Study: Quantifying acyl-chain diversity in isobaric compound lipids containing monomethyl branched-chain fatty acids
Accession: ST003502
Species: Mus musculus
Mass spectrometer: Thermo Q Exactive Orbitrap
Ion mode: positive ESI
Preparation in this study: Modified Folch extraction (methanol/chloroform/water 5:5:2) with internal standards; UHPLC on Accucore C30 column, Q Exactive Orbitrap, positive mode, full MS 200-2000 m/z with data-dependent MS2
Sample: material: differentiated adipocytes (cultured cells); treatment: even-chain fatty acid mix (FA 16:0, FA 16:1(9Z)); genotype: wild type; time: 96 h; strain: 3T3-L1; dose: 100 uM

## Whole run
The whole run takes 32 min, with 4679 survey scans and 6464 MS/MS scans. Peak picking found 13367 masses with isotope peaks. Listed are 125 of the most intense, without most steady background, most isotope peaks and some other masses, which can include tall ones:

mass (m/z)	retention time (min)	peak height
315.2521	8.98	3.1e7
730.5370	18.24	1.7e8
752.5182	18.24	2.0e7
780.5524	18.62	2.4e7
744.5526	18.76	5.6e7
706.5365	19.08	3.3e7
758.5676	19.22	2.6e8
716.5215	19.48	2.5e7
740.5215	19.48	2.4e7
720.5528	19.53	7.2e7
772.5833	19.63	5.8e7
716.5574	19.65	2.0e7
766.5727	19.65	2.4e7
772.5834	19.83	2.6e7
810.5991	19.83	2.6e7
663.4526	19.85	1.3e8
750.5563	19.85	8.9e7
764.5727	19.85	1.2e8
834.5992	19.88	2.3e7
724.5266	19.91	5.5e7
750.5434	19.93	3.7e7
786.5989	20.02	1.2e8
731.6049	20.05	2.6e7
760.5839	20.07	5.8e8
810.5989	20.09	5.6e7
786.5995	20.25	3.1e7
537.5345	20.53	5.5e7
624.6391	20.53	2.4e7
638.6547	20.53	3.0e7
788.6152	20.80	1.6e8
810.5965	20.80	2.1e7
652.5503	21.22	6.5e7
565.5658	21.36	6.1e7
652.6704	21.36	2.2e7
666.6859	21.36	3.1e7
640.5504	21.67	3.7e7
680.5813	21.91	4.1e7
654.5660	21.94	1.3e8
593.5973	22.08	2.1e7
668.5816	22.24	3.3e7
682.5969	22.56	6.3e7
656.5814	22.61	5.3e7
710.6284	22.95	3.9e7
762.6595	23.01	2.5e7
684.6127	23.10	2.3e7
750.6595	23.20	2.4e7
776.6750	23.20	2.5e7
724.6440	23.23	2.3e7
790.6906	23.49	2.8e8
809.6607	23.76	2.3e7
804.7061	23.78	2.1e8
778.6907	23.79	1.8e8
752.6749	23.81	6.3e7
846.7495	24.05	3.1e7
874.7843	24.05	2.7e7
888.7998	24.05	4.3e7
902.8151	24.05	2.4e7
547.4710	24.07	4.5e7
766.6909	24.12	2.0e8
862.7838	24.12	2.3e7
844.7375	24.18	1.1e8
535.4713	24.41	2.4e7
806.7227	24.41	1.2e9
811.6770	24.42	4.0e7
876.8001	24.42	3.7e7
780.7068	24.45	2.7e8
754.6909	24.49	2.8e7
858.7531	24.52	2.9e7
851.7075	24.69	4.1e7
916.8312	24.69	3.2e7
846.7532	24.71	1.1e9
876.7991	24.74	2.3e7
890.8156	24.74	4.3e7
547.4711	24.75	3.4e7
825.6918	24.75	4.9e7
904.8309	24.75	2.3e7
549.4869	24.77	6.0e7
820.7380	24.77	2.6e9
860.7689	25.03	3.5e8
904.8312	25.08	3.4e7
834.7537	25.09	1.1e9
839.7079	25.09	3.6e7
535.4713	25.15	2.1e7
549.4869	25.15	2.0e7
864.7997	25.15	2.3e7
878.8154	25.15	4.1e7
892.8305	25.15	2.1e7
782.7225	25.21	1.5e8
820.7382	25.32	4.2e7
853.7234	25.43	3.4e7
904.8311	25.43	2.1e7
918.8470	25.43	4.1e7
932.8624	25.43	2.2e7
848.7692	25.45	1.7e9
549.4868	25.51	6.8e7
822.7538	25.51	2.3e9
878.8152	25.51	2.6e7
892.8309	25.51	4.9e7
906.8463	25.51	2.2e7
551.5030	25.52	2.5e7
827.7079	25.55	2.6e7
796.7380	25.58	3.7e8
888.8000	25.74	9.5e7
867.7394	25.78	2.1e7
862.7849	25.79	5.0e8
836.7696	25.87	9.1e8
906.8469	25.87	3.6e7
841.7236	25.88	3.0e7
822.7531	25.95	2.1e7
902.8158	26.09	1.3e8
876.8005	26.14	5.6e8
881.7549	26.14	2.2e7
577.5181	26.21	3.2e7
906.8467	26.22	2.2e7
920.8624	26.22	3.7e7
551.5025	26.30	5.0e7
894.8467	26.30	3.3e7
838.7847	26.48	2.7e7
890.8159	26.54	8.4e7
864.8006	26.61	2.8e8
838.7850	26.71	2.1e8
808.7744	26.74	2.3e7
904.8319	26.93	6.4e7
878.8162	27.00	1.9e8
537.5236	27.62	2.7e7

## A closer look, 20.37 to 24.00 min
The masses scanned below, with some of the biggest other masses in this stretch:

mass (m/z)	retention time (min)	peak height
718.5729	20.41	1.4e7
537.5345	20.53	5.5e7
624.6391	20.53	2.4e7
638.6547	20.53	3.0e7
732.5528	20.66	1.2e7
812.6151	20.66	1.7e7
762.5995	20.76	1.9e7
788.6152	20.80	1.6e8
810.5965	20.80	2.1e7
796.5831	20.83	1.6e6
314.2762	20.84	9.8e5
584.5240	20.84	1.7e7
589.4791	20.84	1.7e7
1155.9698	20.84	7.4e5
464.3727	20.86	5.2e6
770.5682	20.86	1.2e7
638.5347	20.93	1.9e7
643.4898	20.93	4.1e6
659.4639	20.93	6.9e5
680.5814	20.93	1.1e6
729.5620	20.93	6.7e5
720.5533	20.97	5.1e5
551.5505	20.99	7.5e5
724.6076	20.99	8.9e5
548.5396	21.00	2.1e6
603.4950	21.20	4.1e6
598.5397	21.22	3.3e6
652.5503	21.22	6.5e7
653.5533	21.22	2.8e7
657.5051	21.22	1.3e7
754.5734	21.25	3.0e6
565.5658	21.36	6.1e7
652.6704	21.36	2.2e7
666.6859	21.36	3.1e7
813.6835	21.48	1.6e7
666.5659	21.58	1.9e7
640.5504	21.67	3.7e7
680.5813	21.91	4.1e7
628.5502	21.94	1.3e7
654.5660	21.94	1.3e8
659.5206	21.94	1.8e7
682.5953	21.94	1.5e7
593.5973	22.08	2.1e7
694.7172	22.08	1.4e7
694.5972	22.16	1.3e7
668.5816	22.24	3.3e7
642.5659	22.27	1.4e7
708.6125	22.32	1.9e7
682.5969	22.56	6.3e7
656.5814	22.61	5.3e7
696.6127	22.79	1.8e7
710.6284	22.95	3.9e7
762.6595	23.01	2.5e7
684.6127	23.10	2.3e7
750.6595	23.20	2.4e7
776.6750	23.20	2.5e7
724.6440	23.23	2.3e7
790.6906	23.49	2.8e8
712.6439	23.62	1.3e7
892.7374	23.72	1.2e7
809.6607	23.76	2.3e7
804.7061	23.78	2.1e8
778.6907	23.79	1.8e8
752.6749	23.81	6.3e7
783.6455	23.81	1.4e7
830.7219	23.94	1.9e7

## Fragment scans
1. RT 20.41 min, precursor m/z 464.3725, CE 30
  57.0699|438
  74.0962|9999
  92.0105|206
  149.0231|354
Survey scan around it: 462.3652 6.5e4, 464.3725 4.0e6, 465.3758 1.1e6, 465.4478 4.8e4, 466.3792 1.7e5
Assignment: Ion formula probably C28H50NO4+.
Peaks:
  74.0962 = C4H12N+
  57.0699 = C4H9+

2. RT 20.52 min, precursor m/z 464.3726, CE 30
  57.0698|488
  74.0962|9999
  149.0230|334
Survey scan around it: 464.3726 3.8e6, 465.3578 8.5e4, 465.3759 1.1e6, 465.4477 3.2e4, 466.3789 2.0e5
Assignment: Ion formula probably C28H50NO4+.
Peaks:
  74.0962 = C4H12N+
  57.0698 = C4H9+

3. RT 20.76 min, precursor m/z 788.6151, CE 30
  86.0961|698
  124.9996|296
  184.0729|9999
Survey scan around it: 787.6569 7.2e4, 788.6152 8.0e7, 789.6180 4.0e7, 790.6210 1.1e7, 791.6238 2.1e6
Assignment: Lipid PC 36:1 (C44H86NO8P, [M+H]+); chains and positions are not fixed.
Peaks:
  184.0729 = C5H15NO4P+
  86.0961 = C5H12N+

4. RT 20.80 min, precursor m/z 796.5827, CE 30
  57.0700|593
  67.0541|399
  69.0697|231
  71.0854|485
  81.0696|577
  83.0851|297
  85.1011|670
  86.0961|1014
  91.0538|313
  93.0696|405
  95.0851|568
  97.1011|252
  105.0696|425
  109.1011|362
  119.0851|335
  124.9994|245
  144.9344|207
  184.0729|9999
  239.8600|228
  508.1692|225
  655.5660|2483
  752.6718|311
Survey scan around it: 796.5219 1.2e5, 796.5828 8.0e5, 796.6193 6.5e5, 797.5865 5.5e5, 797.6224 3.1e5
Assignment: The ion is C45H83NO8P+. Class: Glycerophospholipids.
Peaks:
  655.5660 = C43H75O4+ (loss of C2H8NO4P)
  184.0729 = C5H15NO4P+
  105.0696 = C8H9+
  95.0851 = C7H11+
  93.0696 = C7H9+
  86.0961 = C5H12N+
  85.1011 = C6H13+
  81.0696 = C6H9+
  71.0854 = C5H11+
  57.0700 = C4H9+

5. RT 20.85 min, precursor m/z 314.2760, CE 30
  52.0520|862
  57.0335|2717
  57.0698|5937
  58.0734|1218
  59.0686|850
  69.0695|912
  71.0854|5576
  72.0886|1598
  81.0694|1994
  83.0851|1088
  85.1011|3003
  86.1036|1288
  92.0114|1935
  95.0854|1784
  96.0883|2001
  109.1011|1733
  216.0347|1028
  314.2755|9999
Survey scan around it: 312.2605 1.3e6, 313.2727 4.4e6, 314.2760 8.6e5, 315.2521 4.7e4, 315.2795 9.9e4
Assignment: Tentatively the lipid MG 16:0 (C19H38O4, [M+H-H2O]+). The selected precursor is its M+1 isotope peak.

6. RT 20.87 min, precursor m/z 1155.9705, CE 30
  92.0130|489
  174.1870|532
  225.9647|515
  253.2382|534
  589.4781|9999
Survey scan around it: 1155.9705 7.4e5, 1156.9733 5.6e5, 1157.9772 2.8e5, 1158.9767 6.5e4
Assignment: The ion is C70H132NaO10+. Another ion of the same compound would help confirm this. Much of the strong signal is not assigned to this ion.

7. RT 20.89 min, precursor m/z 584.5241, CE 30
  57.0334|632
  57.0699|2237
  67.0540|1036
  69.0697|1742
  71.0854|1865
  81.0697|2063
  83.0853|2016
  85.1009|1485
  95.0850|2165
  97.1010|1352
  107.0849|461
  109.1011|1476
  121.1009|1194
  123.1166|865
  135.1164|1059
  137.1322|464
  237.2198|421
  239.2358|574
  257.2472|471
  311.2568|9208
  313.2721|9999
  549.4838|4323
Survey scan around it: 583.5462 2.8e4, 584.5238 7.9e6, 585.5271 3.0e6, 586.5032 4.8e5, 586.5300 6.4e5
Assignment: DG 16:0_16:1, C35H66O5, [M+NH4]+; diacylglycerol by its class-specific fragments.
Peaks:
  313.2721 = C19H37O3+
  311.2568 = C19H35O3+
  257.2472 = C16H33O2+
  239.2358 = C16H31O+
  237.2198 = C16H29O+
  137.1322 = C10H17+
  135.1164 = C10H15+
  123.1166 = C9H15+
  121.1009 = C9H13+
  109.1011 = C8H13+
  107.0849 = C8H11+
  97.1010 = C7H13+
  95.0850 = C7H11+
  85.1009 = C6H13+
  83.0853 = C6H11+
  81.0697 = C6H9+
  71.0854 = C5H11+
  69.0697 = C5H9+
  67.0540 = C5H7+
  57.0699 = C4H9+
  57.0334 = C3H5O+

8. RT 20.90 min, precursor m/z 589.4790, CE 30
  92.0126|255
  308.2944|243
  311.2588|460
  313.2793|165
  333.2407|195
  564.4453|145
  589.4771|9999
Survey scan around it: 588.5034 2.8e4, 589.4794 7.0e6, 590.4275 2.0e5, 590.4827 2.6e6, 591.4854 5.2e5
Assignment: Comes out with scan 7, and the two masses fit one molecule, C35H66O5, as [M+NH4]+ there and [M+Na]+ here. So this ion is probably C35H66NaO5+.

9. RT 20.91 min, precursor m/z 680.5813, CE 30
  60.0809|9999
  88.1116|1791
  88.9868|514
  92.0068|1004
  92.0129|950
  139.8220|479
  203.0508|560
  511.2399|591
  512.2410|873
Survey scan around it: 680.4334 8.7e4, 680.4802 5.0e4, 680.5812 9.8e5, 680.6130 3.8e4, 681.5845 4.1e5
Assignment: Small ions: 88.1116 C5H14N+, 60.0809 C3H10N+. Tentative formulas, best first: C41H78NO6+ 0.81.

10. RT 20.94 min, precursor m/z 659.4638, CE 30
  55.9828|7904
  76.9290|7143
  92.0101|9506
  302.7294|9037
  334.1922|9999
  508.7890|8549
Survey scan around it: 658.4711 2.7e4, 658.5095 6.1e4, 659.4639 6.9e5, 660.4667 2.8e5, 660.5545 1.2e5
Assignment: The ion is C38H68KO6+. Another ion of the same compound would help confirm this. Much of the strong signal is not assigned to this ion.

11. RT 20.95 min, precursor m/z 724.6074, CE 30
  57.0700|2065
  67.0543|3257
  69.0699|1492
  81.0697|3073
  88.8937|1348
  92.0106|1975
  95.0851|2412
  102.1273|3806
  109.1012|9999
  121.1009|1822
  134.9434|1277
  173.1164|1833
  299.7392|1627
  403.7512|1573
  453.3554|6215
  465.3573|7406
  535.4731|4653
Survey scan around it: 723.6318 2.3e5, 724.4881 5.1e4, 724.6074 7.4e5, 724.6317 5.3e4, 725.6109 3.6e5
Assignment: Ion formula probably C43H82NO7+.
Peaks:
  465.3573 = C28H49O5+
  453.3554 = C27H49O5+
  173.1164 = C9H17O3+
  121.1009 = C9H13+
  109.1012 = C8H13+
  95.0851 = C7H11+
  81.0697 = C6H9+
  69.0699 = C5H9+
  67.0543 = C5H7+
  57.0700 = C4H9+

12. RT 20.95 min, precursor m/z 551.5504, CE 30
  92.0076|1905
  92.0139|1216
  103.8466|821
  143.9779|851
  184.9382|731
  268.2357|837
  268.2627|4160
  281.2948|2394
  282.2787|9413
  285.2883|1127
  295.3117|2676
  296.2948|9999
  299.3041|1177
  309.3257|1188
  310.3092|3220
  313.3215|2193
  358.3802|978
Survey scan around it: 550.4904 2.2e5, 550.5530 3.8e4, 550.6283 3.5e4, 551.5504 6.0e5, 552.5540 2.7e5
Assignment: [M+H]+ of C35H70N2O2; a weak lead is N-[2-(hexadecanoylamino)ethyl]heptadecanamide, CCCCCCCCCCCCCCCCC(=O)NCCNC(=O)CCCCCCCCCCCCCCC or something close to it.
Peaks:
  313.3215 = C19H41N2O+
  310.3092 = C20H40NO+
  309.3257 = C20H41N2+
  299.3041 = C18H39N2O+
  296.2948 = C19H38NO+
  282.2787 = C18H36NO+
  281.2948 = C18H37N2+
  268.2627 = C17H34NO+

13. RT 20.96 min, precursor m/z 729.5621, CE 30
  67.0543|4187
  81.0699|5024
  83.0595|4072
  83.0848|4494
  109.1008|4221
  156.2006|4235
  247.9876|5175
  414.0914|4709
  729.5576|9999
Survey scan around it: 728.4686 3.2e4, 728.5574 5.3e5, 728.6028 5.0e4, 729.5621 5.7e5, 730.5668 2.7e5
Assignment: Ion formula probably C41H79NO7P+. The selected precursor is its M+1 isotope peak.

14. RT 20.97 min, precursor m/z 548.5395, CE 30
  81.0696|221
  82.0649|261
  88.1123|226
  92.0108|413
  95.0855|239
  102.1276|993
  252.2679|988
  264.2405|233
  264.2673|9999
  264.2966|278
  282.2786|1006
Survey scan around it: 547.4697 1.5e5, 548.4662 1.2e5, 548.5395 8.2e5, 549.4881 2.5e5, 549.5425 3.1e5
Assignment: The fragments point to ceramide: Cer 18:1;O2/18:0, C36H71NO3, [M+H-H2O]+.
Peaks:
  282.2786 = C18H36NO+
  264.2673 = C18H34N+
  252.2679 = C17H34N+
  102.1276 = C6H16N+

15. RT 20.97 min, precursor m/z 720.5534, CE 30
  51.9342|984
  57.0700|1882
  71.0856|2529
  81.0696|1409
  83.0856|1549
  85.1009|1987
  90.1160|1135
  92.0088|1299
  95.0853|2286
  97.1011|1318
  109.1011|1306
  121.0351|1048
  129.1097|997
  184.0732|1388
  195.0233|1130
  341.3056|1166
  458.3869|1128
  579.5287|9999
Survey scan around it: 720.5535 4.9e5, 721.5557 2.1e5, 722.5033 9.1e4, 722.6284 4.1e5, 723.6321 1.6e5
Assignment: The ion is C39H79NO8P+. Class: Glycerophospholipids.
Peaks:
  184.0732 = C5H15NO4P+
  109.1011 = C8H13+
  97.1011 = C7H13+
  95.0853 = C7H11+
  85.1009 = C6H13+
  83.0856 = C6H11+
  81.0696 = C6H9+
  71.0856 = C5H11+
  57.0700 = C4H9+

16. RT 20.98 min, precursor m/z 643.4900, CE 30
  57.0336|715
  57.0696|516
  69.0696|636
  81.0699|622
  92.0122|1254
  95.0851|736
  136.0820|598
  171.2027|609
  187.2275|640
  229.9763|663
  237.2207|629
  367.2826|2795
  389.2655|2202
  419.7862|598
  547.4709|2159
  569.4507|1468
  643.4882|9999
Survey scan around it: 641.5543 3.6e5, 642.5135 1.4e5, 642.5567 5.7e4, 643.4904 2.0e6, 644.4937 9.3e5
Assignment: Appears at about the same time as scan 10, and the two masses fit one molecule, C38H68O6, as [M+K]+ there and [M+Na]+ here. So this ion is probably C38H68NaO6+.
Peaks:
  643.4882 = C38H68NaO6+ precursor
  569.4507 = C35H62NaO4+ (loss of C3H6O2)
  547.4709 = C35H63O4+ (loss of C3H5NaO2)
  389.2655 = C22H38NaO4+
  367.2826 = C22H39O4+
  237.2207 = C16H29O+
  95.0851 = C7H11+
  81.0699 = C6H9+
  69.0696 = C5H9+
  57.0696 = C4H9+
  57.0336 = C3H5O+

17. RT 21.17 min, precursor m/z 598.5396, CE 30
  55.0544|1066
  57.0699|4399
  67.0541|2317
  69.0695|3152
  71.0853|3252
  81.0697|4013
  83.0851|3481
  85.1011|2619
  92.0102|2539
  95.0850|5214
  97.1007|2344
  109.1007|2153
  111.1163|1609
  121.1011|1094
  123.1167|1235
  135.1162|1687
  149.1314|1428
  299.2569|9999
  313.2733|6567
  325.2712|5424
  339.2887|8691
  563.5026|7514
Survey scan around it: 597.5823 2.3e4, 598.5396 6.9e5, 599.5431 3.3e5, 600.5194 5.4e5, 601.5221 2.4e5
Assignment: diacylglycerol; DG 33:1; C36H68O5; [M+NH4]+.
Peaks:
  563.5026 = C36H67O4+ (loss of H2O + NH3)
  339.2887 = C21H39O3+
  313.2733 = C19H37O3+
  299.2569 = C18H35O3+
  149.1314 = C11H17+
  135.1162 = C10H15+
  123.1167 = C9H15+
  121.1011 = C9H13+
  111.1163 = C8H15+
  109.1007 = C8H13+
  97.1007 = C7H13+
  95.0850 = C7H11+
  85.1011 = C6H13+
  83.0851 = C6H11+
  81.0697 = C6H9+
  71.0853 = C5H11+
  69.0695 = C5H9+
  67.0541 = C5H7+
  57.0699 = C4H9+
  55.0544 = C4H7+

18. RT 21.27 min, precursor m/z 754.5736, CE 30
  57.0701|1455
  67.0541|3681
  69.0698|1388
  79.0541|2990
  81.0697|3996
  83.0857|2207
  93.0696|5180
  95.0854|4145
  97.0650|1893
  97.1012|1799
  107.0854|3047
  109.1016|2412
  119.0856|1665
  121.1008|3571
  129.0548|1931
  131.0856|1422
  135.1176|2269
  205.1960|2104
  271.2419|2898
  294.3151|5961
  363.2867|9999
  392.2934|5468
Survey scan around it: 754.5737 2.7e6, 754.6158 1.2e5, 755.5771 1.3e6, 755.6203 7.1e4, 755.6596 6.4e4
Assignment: The ion is C43H81NO7P+. Class: Glycerophospholipids.
Peaks:
  392.2934 = C27H38NO+
  294.3151 = C20H40N+
  271.2419 = C20H31+
  131.0856 = C10H11+
  129.0548 = C6H9O3+
  121.1008 = C9H13+
  119.0856 = C9H11+
  109.1016 = C8H13+
  107.0854 = C8H11+
  97.1012 = C7H13+
  97.0650 = C6H9O+
  95.0854 = C7H11+
  93.0696 = C7H9+
  83.0857 = C6H11+
  81.0697 = C6H9+
  79.0541 = C6H7+
  69.0698 = C5H9+
  67.0541 = C5H7+
  57.0701 = C4H9+

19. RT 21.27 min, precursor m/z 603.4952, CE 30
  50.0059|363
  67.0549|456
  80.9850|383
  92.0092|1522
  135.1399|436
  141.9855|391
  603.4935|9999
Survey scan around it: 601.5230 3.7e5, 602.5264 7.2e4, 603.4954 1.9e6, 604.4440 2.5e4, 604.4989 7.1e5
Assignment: Comes out with scan 17, and together they fit one molecule, C36H68O5, as [M+NH4]+ there and [M+Na]+ here. So this ion is probably C36H68NaO5+.
Peaks:
  603.4935 = C36H68NaO5+ precursor
  67.0549 = C5H7+

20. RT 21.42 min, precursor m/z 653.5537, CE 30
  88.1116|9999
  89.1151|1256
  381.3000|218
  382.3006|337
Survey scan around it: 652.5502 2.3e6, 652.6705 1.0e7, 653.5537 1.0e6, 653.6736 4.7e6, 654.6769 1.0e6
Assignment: The ion is C39H74NO6+. The selected precursor is its M+1 isotope peak. The spectrum may be mixed.

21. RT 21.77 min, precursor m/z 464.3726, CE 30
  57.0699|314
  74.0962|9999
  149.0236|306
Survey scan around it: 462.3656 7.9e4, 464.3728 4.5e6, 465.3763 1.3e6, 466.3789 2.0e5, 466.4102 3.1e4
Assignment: Ion formula probably C28H50NO4+.
Peaks:
  74.0962 = C4H12N+

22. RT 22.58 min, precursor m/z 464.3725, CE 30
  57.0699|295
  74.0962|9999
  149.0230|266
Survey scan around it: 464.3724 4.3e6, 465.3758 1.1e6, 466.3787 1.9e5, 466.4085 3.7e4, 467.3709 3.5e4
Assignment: Ion formula probably C28H50NO4+.
Peaks:
  74.0962 = C4H12N+

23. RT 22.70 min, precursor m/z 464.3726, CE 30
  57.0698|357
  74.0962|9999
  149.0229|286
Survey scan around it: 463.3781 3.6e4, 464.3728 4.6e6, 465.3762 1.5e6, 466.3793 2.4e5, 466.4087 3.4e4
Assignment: Ion formula probably C28H50NO4+.
Peaks:
  74.0962 = C4H12N+

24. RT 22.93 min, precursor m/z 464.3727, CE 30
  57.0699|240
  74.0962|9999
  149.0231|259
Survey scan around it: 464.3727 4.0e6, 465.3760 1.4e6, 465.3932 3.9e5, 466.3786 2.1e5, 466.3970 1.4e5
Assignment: Ion formula probably C28H50NO4+.
Peaks:
  74.0962 = C4H12N+

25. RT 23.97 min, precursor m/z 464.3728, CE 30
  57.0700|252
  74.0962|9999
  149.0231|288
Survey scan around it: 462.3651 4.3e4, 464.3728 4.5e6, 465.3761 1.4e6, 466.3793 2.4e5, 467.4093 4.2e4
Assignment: Ion formula probably C28H50NO4+.
Peaks:
  74.0962 = C4H12N+

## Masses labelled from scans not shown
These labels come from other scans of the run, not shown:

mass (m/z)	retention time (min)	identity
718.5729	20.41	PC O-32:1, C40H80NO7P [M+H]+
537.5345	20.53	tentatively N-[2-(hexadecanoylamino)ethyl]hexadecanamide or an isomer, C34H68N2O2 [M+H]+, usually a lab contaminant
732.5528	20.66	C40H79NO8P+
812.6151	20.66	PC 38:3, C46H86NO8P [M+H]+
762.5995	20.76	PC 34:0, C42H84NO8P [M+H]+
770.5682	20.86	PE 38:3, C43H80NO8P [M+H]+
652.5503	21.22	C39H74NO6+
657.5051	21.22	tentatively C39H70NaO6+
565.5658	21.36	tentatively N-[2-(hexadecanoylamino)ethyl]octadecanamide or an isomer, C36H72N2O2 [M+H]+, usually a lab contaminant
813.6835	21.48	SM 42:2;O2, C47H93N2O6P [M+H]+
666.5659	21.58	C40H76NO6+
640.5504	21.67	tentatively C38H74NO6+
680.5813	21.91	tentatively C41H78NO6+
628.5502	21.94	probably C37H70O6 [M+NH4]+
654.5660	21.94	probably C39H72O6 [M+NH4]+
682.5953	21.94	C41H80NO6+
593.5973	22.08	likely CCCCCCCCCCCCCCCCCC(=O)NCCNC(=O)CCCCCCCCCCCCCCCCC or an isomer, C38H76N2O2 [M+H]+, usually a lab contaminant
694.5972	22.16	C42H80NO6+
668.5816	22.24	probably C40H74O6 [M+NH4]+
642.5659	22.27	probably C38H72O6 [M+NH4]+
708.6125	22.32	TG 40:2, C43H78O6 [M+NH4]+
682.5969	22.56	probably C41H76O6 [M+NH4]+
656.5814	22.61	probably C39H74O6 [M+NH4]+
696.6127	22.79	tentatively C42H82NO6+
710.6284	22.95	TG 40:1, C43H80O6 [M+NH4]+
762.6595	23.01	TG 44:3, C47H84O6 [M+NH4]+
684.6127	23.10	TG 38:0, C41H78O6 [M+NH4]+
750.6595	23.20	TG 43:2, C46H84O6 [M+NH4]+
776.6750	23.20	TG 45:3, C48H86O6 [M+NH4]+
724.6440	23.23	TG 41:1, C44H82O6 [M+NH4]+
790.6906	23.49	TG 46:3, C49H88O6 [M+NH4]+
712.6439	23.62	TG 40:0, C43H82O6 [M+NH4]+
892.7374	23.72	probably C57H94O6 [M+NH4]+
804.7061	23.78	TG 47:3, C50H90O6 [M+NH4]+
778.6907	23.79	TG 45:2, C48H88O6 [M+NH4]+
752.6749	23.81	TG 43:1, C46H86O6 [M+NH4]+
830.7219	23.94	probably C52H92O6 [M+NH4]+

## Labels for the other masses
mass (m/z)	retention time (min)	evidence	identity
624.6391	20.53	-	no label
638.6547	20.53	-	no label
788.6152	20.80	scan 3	PC 36:1, C44H86NO8P [M+H]+
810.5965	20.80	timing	probably [M+Na]+ of the molecule that gives 788.6152 (PC 36:1)
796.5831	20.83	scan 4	C45H83NO8P+
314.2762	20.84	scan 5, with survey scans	probably an isotope peak of 313.2728
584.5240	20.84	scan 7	DG 16:0_16:1, C35H66O5 [M+NH4]+
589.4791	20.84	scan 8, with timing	probably [M+Na]+ of the molecule that gives 584.5240 (DG 16:0_16:1)
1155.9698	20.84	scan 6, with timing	probably [2M+Na]+ of the molecule that gives 584.5240 (DG 16:0_16:1)
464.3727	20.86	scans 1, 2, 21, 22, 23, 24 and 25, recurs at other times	tentatively C28H50NO4+ (perhaps background, or a peak's tail)
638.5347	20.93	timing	probably [M+NH4]+ of the molecule that gives 643.4898 (tentatively C38H68O6)
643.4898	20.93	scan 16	tentatively C38H68NaO6+, which with 638.5347 and 659.4639 fits [M+Na]+ of C38H68O6
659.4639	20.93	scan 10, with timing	probably [M+K]+ of the molecule that gives 643.4898 (tentatively C38H68O6)
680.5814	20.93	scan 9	no label
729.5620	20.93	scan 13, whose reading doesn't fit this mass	no label
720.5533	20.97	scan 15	C39H79NO8P+
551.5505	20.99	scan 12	tentatively N-[2-(hexadecanoylamino)ethyl]heptadecanamide or an isomer, C35H70N2O2 [M+H]+, usually a lab contaminant
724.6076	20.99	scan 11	tentatively C43H82NO7+
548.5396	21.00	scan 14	Cer 18:1;O2/18:0, C36H71NO3 [M+H-H2O]+
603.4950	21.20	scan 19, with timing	probably [M+Na]+ of the molecule that gives 598.5397 (DG 33:1)
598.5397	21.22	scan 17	DG 33:1, C36H68O5 [M+NH4]+
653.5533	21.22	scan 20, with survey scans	probably an isotope peak of 652.5503
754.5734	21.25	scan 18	C43H81NO7P+
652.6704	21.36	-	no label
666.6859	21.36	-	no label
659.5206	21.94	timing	probably [M+Na]+ of the molecule that gives 654.5660 (C39H72O6)
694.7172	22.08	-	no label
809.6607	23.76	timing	probably [M+Na]+ of the molecule that gives 804.7061 (TG 47:3)
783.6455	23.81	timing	probably [M+Na]+ of the molecule that gives 778.6907 (TG 45:2)

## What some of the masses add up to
- At 20.80 min, 2 masses probably come from one molecule, PC 36:1 (C44H86NO8P): 788.6152 [M+H]+ and 810.5965 [M+Na]+.
- At 20.84 min, 3 masses probably come from one molecule, DG 16:0_16:1 (C35H66O5): 584.5240 [M+NH4]+, 589.4791 [M+Na]+ and 1155.9698 [2M+Na]+.
- At 20.93 min, 3 masses probably come from one molecule, C38H68O6: 643.4898 [M+Na]+, 638.5347 [M+NH4]+ and 659.4639 [M+K]+.
- At 21.22 min, 2 masses probably come from one molecule, DG 33:1 (C36H68O5): 598.5397 [M+NH4]+ and 603.4950 [M+Na]+.
- At 21.94 min, 2 masses probably come from one molecule, C39H72O6: 654.5660 [M+NH4]+ and 659.5206 [M+Na]+.
- At 23.78 min, 2 masses probably come from one molecule, TG 47:3 (C50H90O6): 804.7061 [M+NH4]+ and 809.6607 [M+Na]+.
- At 23.79 min, 2 masses probably come from one molecule, TG 45:2 (C48H88O6): 778.6907 [M+NH4]+ and 783.6455 [M+Na]+.